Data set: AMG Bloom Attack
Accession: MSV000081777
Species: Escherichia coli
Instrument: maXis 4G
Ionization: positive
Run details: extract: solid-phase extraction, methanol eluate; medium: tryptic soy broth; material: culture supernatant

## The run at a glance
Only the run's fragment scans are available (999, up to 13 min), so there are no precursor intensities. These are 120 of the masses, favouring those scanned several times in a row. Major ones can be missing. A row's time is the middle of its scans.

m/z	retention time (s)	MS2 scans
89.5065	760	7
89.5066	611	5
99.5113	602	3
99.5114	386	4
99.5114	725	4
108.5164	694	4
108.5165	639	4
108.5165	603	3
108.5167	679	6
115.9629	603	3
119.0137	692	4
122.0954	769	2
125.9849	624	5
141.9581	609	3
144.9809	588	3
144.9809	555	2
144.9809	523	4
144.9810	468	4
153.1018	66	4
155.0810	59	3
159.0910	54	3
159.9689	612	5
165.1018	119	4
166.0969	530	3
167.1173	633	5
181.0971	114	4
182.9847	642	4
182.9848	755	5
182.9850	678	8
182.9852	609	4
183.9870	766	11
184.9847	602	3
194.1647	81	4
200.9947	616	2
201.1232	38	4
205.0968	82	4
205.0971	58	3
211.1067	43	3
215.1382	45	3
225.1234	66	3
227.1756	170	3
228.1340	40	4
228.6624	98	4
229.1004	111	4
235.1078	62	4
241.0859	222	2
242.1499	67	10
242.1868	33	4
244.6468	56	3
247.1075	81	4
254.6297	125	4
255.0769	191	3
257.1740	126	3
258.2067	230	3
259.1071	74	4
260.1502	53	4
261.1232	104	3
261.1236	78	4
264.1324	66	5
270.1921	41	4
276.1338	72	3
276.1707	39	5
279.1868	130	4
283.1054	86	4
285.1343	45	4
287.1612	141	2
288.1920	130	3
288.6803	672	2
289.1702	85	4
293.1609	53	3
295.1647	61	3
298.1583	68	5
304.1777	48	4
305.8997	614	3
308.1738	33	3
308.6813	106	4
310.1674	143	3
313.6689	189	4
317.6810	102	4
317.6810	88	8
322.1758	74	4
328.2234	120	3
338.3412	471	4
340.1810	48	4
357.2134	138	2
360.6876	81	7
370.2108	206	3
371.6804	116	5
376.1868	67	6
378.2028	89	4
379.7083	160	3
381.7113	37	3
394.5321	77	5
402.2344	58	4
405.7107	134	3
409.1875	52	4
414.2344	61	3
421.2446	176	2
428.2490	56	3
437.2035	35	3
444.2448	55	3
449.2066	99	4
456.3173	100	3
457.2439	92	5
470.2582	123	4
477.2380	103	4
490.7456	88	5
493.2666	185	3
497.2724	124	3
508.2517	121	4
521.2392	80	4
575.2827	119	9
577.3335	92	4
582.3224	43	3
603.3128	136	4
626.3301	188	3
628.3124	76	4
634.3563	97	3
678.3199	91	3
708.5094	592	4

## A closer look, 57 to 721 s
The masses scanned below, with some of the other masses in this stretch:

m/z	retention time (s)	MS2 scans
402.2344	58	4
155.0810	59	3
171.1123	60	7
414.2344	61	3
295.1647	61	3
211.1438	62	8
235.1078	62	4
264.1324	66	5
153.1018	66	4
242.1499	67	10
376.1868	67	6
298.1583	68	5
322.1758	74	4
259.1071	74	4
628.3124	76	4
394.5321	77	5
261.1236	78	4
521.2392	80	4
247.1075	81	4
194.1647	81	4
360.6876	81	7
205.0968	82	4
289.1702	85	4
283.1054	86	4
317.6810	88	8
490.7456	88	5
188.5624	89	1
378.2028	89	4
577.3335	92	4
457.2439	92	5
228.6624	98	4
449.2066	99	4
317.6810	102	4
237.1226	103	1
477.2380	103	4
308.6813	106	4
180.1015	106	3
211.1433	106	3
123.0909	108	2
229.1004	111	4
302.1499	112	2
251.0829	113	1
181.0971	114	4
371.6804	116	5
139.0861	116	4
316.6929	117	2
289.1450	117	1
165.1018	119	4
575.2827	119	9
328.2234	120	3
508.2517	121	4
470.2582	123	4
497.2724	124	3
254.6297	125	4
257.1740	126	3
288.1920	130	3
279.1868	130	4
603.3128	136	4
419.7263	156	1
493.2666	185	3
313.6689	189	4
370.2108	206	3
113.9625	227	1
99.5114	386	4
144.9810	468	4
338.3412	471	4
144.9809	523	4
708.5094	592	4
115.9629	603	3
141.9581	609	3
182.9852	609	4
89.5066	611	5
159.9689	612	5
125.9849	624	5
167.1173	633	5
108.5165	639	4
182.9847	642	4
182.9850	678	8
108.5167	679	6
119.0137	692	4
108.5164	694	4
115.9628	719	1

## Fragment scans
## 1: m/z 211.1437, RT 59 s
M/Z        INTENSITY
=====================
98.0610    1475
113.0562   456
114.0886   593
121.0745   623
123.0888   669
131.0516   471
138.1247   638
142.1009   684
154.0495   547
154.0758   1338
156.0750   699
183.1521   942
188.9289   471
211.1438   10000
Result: Tentatively Cyclo(proline-leucine), CC(C)CC1NC(=O)C2CCCN2C1=O or a related isomer (C11H18N2O2, [M+H]+).

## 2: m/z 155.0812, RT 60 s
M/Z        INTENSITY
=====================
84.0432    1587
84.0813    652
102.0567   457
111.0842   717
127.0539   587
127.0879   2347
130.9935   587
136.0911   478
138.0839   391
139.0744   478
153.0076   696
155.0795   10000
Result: Likely formula C7H10N2O2 ([M+H]+, ion C7H11N2O2+).
Annotated peaks:
84.0432 C4H6NO+
84.0813 C5H10N+
127.0879 C6H11N2O+
155.0795 C7H11N2O2+ precursor

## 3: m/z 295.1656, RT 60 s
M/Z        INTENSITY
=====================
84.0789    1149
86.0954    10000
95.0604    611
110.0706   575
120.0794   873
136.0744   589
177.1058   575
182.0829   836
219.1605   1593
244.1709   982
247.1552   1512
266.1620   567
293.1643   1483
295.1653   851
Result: Likely formula C15H22N2O4 ([M+H]+, ion C15H23N2O4+). Class: Carboxylic acids and derivatives.
Annotated peaks:
84.0789 C5H10N+
86.0954 C5H12N+
95.0604 C5H7N2+
120.0794 C8H10N+
136.0744 C8H10NO+
295.1653 C15H23N2O4+ precursor
Possible structures for C15H22N2O4 [M+H]+ (probability):
H-Leu-Tyr-OH, CC(C)CC(N)C(=O)NC(Cc1ccc(O)cc1)C(=O)O: 0.20
Ile-Tyr, CCC(C)C(N)C(=O)NC(Cc1ccc(O)cc1)C(=O)O: 0.06
something else: 0.74

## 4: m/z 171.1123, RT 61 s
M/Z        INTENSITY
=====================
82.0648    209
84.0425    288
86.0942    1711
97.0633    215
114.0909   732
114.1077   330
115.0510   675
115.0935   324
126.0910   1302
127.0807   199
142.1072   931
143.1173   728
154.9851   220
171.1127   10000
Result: Ion formula C8H15N2O2+; adduct and structure open. This scan alone may not settle the call.

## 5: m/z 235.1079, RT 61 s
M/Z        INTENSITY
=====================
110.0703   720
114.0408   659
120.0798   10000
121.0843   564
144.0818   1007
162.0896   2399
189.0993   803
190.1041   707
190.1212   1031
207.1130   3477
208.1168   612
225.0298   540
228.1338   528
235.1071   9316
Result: Tentatively CYCLO(-PHE-SER), O=C1NC(Cc2ccccc2)C(=O)NC1CO or a related isomer (C12H14N2O3, [M+H]+). Class: Carboxylic acids and derivatives.
Annotated peaks:
120.0798 C8H10N+
144.0818 C10H10N+
162.0896 C10H12NO+
207.1130 C11H15N2O2+
235.1071 C12H15N2O3+ precursor

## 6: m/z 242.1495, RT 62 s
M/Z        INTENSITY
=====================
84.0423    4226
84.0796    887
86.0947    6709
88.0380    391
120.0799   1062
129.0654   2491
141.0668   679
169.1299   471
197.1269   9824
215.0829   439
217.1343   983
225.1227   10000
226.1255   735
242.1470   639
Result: Tentatively CC(C)CC1NC(=O)C(CCC(N)=O)NC1=O or a related isomer (C11H19N3O3, [M+H]+). Class: Carboxylic acids and derivatives.
Annotated peaks:
84.0796 C5H10N+
86.0947 C5H12N+
120.0799 C8H10N+
129.0654 C5H9N2O2+
141.0668 C6H9N2O2+
197.1269 C10H17N2O2+
225.1227 C11H17N2O3+
242.1470 C11H20N3O3+ precursor

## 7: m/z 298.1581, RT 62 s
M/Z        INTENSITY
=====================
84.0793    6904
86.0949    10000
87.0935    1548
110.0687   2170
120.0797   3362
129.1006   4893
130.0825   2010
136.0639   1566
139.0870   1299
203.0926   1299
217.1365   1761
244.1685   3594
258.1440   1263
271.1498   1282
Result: Fragments with one fitting formula: 86.0949 C5H12N+, 84.0793 C5H10N+. Possible markers: 86.0949 (leucine or isoleucine immonium), 84.0793 (lysine or pipecolate immonium). Ranked ion formulas (unconfirmed): C14H24N3O2S+, score 0.11.

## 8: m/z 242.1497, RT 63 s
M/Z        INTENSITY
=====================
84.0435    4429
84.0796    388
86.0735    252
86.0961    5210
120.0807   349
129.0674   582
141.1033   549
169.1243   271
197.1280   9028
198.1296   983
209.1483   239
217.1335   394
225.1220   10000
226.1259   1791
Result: Tentatively CC(C)CC1NC(=O)C(CCC(N)=O)NC1=O or a related isomer (C11H19N3O3, [M+H]+). Class: Carboxylic acids and derivatives.
Annotated peaks:
84.0435 C4H6NO+
86.0961 C5H12N+
141.1033 C7H13N2O+
197.1280 C10H17N2O2+
225.1220 C11H17N2O3+

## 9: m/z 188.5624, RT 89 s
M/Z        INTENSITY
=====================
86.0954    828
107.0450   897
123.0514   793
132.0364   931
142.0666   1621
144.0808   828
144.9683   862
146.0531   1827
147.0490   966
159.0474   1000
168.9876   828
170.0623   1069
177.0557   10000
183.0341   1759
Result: No confident match or formula.

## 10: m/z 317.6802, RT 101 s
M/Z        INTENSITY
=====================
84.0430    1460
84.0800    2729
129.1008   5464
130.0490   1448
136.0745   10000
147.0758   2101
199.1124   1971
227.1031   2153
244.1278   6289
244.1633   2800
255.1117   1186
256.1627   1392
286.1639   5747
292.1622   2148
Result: Fragments with one fitting formula: 84.0800 C5H10N+. Possible markers: 84.0800 (lysine or pipecolate immonium).

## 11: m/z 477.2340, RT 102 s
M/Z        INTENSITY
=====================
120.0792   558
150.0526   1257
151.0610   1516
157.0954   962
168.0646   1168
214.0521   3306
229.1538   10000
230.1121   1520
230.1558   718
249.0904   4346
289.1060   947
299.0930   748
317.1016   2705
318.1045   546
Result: Likely formula C20H36N4O7S ([M+H]+, ion C20H37N4O7S+).
Annotated peaks:
120.0792 C8H10N+
157.0954 C7H13N2O2+
168.0646 C8H10NO3+
214.0521 C9H12NO3S+
229.1538 C11H21N2O3+
230.1121 C9H16N3O4+
289.1060 C8H21N2O7S+
317.1016 C14H21O6S+

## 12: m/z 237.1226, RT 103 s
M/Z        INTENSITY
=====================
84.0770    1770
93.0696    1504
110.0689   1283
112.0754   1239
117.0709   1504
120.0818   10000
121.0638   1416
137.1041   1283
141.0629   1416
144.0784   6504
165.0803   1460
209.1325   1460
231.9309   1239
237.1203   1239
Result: Best ion formula, uncertain: C12H17N2O3+. This scan alone may not settle the call.
Annotated peaks:
93.0696 C7H9+
112.0754 C6H10NO+
117.0709 C9H9+
120.0818 C8H10N+
121.0638 C8H9O+
237.1203 C12H17N2O3+ precursor

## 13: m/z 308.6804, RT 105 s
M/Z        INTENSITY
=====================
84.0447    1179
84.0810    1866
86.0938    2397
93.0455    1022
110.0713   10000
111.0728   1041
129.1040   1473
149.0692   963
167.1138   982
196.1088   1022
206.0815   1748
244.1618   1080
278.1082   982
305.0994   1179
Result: Fragments with one fitting formula: 84.0810 C5H10N+, 84.0447 C4H6NO+. Possible markers: 84.0810 (lysine or pipecolate immonium).

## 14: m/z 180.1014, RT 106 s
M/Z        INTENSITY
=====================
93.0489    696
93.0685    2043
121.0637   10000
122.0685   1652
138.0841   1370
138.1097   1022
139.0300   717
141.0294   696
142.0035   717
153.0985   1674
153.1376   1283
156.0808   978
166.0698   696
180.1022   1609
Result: Best ion formula, uncertain: C10H14NO2+.
Annotated peaks:
93.0685 C7H9+
121.0637 C8H9O+
180.1022 C10H14NO2+ precursor

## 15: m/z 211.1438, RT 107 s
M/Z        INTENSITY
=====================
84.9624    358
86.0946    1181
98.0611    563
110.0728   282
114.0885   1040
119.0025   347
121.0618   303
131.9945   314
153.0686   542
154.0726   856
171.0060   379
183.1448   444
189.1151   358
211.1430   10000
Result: Tentatively Cyclo(proline-leucine), CC(C)CC1NC(=O)C2CCCN2C1=O or a related isomer (C11H18N2O2, [M+H]+).

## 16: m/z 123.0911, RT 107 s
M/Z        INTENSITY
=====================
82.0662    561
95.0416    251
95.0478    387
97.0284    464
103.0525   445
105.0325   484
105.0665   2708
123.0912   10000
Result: Best ion formula, uncertain: C7H11N2+. This scan alone may not settle the call.

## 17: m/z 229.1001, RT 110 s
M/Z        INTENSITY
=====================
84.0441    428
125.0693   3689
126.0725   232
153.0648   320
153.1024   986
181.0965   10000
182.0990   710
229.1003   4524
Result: Tentatively cyclo(methionylpropyl), CSCCC1NC(=O)C2CCCN2C1=O or a related isomer (C10H16N2O2S, [M+H]+).
Annotated peaks:
84.0441 C4H6NO+
125.0693 C6H9N2O+
153.1024 C8H13N2O+
181.0965 C9H13N2O2+
229.1003 C10H17N2O2S+ precursor

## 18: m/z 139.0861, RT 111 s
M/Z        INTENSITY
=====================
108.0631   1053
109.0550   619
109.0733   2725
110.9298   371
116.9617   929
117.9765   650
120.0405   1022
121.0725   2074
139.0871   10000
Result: Ion formula C7H11N2O+; adduct and structure open. This scan alone may not settle the call.

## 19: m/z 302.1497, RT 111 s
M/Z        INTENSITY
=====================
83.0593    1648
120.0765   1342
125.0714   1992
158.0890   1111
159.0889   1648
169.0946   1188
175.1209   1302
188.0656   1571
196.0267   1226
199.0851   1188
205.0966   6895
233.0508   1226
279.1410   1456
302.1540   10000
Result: Ranked ion formulas (unconfirmed): C16H20N3O3+, score 0.59. The first would be C16H19N3O3 as [M+H]+. Assuming C16H20N3O3+: peaks explained: 205.0966 C11H13N2O2+, 199.0851 C12H11N2O+, 175.1209 C11H15N2+, 125.0714 C6H9N2O+, 120.0765 C3H10N3O2+, 83.0593 C4H7N2+.

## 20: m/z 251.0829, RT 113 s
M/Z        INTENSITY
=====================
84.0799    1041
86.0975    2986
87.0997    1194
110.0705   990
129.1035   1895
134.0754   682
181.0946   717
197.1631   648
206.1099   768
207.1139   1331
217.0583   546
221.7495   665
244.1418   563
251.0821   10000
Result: Appears at about the same time as scan 17, and the two masses fit one molecule, C10H16N2O2S, as [M+H]+ there and [M+Na]+ here. The ion is then C10H16N2NaO2S+.

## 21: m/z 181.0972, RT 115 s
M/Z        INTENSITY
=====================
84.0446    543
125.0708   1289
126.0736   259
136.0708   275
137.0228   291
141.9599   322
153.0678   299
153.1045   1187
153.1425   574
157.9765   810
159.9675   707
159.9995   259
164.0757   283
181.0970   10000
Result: Best ion formula, uncertain: C9H13N2O2+.

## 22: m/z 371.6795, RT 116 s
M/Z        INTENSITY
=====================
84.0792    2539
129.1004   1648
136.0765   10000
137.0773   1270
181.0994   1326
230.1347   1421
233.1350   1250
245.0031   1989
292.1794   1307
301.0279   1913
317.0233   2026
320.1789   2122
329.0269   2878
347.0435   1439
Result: Fragments with one fitting formula: 84.0792 C5H10N+. Possible markers: 84.0792 (lysine or pipecolate immonium).

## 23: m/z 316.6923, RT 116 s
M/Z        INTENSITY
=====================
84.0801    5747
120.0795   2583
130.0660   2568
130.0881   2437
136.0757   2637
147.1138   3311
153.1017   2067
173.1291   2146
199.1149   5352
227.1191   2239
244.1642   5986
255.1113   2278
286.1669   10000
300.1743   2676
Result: Fragments with one fitting formula: 84.0801 C5H10N+. Possible markers: 84.0801 (lysine or pipecolate immonium).

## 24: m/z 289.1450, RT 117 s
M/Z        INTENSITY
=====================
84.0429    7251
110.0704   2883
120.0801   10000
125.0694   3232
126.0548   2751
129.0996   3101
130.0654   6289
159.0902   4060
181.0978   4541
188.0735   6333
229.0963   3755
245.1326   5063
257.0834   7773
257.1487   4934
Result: Fragments with one fitting formula: 130.0654 C9H8N+. Possible markers: 130.0654 (indole methylene).

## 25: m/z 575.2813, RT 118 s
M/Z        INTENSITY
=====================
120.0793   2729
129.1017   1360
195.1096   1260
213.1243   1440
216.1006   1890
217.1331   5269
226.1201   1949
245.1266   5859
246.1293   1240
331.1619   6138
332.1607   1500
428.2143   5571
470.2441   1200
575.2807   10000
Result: Likely NC(=O)CCC(NC(=O)C1CCCN1C(=O)C1CCCN1C(=O)C(N)Cc1ccccc1)C(=O)NC(CO)C(=O)O or a close isomer (C27H38N6O8, [M+H]+). Class: Polypeptides.
Annotated peaks:
120.0793 C8H10N+
129.1017 C6H13N2O+
213.1243 C10H17N2O3+
216.1006 C13H14NO2+
217.1331 C13H17N2O+
245.1266 C14H17N2O2+
470.2441 C22H36N3O8+
575.2807 C27H39N6O8+ precursor

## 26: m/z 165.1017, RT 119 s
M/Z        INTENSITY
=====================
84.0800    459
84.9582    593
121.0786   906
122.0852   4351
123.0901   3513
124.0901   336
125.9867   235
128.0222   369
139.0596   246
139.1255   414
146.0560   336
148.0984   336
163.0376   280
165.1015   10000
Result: Likely formula C9H12N2O ([M+H]+, ion C9H13N2O+). Class: Diazines. This scan alone may not settle the call.
Annotated peaks:
84.0800 C5H10N+
123.0901 C7H11N2+
165.1015 C9H13N2O+ precursor

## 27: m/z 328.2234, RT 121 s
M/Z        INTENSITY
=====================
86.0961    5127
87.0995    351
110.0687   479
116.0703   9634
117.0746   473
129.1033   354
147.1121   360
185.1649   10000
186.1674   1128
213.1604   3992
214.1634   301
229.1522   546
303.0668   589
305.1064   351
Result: Likely formula C16H29N3O4 ([M+H]+, ion C16H30N3O4+). Class: Carboxylic acids and derivatives.
Annotated peaks:
86.0961 C5H12N+
116.0703 C5H10NO2+
185.1649 C10H21N2O+
213.1604 C11H21N2O2+
229.1522 C11H21N2O3+
Possible structures for C16H29N3O4 [M+H]+ (probability):
Ile-Val-Pro, CCC(C)C(N)C(=O)NC(C(=O)N1CCCC1C(=O)O)C(C)C: 0.10
Val-Ile-Pro, CCC(C)C(NC(=O)C(N)C(C)C)C(=O)N1CCCC1C(=O)O: 0.08
Leu-Val-Pro, CC(C)CC(N)C(=O)NC(C(=O)N1CCCC1C(=O)O)C(C)C: 0.06
Val-Leu-Pro, CC(C)CC(NC(=O)C(N)C(C)C)C(=O)N1CCCC1C(=O)O: 0.04
something else: 0.72

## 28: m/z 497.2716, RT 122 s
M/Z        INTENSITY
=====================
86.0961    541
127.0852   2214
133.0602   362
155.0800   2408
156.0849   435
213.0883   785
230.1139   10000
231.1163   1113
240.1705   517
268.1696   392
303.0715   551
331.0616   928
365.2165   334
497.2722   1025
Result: Tentatively CCC(C)C(NC(=O)C1CCCN1C(=O)CN)C(=O)N1CCCC1C(=O)NC(CC(N)=O)C(=O)O or a related isomer (C22H36N6O7, [M+H]+). Class: Polypeptides.
Annotated peaks:
86.0961 C5H12N+
127.0852 C6H11N2O+
230.1139 C9H16N3O4+
240.1705 C12H22N3O2+

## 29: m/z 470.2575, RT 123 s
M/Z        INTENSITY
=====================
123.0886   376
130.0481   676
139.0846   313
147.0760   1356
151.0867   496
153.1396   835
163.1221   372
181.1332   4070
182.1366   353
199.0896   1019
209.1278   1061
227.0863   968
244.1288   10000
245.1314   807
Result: Best ion formula, uncertain: C21H36N5O7+. This ion alone may not settle the call.
Annotated peaks:
147.0760 C5H11N2O3+
151.0867 C8H11N2O+
153.1396 C9H17N2+
181.1332 C10H17N2O+
209.1278 C11H17N2O2+
244.1288 C10H18N3O4+

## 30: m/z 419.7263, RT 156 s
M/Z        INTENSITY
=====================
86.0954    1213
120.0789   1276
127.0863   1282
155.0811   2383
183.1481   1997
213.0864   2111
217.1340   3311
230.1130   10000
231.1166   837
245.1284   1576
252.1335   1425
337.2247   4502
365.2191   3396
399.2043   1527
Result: Fragments with one fitting formula: 86.0954 C5H12N+.

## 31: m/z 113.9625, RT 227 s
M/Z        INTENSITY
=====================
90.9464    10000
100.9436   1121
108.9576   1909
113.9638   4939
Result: Reads as inorganic or metal-containing ion. This scan alone may not settle the call.

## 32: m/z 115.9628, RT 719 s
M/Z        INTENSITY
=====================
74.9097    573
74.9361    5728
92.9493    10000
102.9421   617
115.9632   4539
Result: Reads as inorganic or metal-containing ion.

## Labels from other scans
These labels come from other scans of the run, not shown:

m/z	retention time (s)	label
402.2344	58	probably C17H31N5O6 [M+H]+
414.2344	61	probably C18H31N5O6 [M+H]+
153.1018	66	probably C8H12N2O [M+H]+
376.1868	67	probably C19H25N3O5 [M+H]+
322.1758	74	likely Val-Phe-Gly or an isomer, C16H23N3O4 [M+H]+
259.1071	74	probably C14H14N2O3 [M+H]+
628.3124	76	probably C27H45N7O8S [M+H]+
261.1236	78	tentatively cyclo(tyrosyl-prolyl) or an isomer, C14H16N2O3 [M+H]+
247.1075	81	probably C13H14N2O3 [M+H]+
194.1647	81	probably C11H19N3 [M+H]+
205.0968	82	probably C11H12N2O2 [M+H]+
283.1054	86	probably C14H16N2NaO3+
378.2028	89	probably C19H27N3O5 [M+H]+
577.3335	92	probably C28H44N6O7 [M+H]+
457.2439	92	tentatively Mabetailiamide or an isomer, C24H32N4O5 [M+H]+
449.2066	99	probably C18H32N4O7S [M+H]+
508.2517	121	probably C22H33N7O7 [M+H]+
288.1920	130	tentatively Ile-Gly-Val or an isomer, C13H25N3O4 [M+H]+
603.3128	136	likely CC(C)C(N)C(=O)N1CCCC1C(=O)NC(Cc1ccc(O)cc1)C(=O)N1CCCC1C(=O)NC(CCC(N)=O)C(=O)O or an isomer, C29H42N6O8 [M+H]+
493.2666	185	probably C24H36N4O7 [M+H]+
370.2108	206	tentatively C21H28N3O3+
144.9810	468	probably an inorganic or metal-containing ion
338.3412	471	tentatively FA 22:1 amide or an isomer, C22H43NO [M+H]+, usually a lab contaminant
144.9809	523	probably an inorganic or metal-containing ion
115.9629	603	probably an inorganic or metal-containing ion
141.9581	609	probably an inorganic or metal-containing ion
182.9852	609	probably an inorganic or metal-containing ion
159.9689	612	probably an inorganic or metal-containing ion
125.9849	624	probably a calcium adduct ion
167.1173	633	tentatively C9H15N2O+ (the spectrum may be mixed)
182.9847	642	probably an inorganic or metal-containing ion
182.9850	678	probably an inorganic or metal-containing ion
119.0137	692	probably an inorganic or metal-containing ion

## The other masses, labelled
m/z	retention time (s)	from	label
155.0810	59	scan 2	probably C7H10N2O2 [M+H]+
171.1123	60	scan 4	probably C8H15N2O2+
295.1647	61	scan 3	probably C15H22N2O4 [M+H]+
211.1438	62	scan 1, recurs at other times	tentatively Cyclo(proline-leucine) or an isomer, C11H18N2O2 [M+H]+ (perhaps background, or a peak's tail)
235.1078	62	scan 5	tentatively CYCLO(-PHE-SER) or an isomer, C12H14N2O3 [M+H]+
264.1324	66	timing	probably [M+Na]+ of the molecule that gives 242.1499 (tentatively CC(C)CC1NC(=O)C(CCC(N)=O)NC1=O or an isomer)
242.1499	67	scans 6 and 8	tentatively CC(C)CC1NC(=O)C(CCC(N)=O)NC1=O or an isomer, C11H19N3O3 [M+H]+
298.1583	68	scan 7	no label
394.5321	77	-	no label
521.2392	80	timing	probably [2M+H]+ of the molecule that gives 261.1236 (tentatively cyclo(tyrosyl-prolyl) or an isomer)
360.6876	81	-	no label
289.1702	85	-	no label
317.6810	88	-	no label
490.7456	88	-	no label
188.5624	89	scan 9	no label
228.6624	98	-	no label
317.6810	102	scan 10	no label
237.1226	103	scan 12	tentatively C12H17N2O3+
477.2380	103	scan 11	probably C20H36N4O7S [M+H]+
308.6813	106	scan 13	no label
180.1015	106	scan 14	tentatively C10H14NO2+
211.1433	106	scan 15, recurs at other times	tentatively Cyclo(proline-leucine) or an isomer, C11H18N2O2 [M+H]+ (perhaps background, or a peak's tail)
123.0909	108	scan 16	tentatively C7H11N2+
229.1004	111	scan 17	tentatively cyclo(methionylpropyl) or an isomer, C10H16N2O2S [M+H]+
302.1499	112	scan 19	no label
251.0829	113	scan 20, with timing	probably [M+Na]+ of the molecule that gives 229.1004 (tentatively cyclo(methionylpropyl) or an isomer)
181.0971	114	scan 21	tentatively C9H13N2O2+
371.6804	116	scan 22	no label
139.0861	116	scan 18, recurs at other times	probably C7H11N2O+ (perhaps background, or a peak's tail)
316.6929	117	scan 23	no label
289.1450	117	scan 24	no label
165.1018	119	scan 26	probably C9H12N2O [M+H]+
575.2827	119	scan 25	likely NC(=O)CCC(NC(=O)C1CCCN1C(=O)C1CCCN1C(=O)C(N)Cc1ccccc1)C(=O)NC(CO)C(=O)O or an isomer, C27H38N6O8 [M+H]+
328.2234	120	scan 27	probably C16H29N3O4 [M+H]+
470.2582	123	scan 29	tentatively C21H36N5O7+
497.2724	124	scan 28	tentatively CCC(C)C(NC(=O)C1CCCN1C(=O)CN)C(=O)N1CCCC1C(=O)NC(CC(N)=O)C(=O)O or an isomer, C22H36N6O7 [M+H]+
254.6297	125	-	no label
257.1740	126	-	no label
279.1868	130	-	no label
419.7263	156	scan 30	no label
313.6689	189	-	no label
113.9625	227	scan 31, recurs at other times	probably an inorganic or metal-containing ion (perhaps background, or a peak's tail)
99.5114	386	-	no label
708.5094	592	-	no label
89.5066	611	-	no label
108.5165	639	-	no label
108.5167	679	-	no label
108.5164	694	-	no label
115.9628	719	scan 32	probably an inorganic or metal-containing ion

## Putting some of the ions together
- At 67 s, 2 masses probably come from one molecule, tentatively CC(C)CC1NC(=O)C(CCC(N)=O)NC1=O or an isomer (C11H19N3O3): 242.1499 [M+H]+ and 264.1324 [M+Na]+.
- At 78 s, 2 masses probably come from one molecule, tentatively cyclo(tyrosyl-prolyl) or an isomer (C14H16N2O3): 261.1236 [M+H]+ and 521.2392 [2M+H]+.
- At 111 s, 2 masses probably come from one molecule, tentatively cyclo(methionylpropyl) or an isomer (C10H16N2O2S): 229.1004 [M+H]+ and 251.0829 [M+Na]+.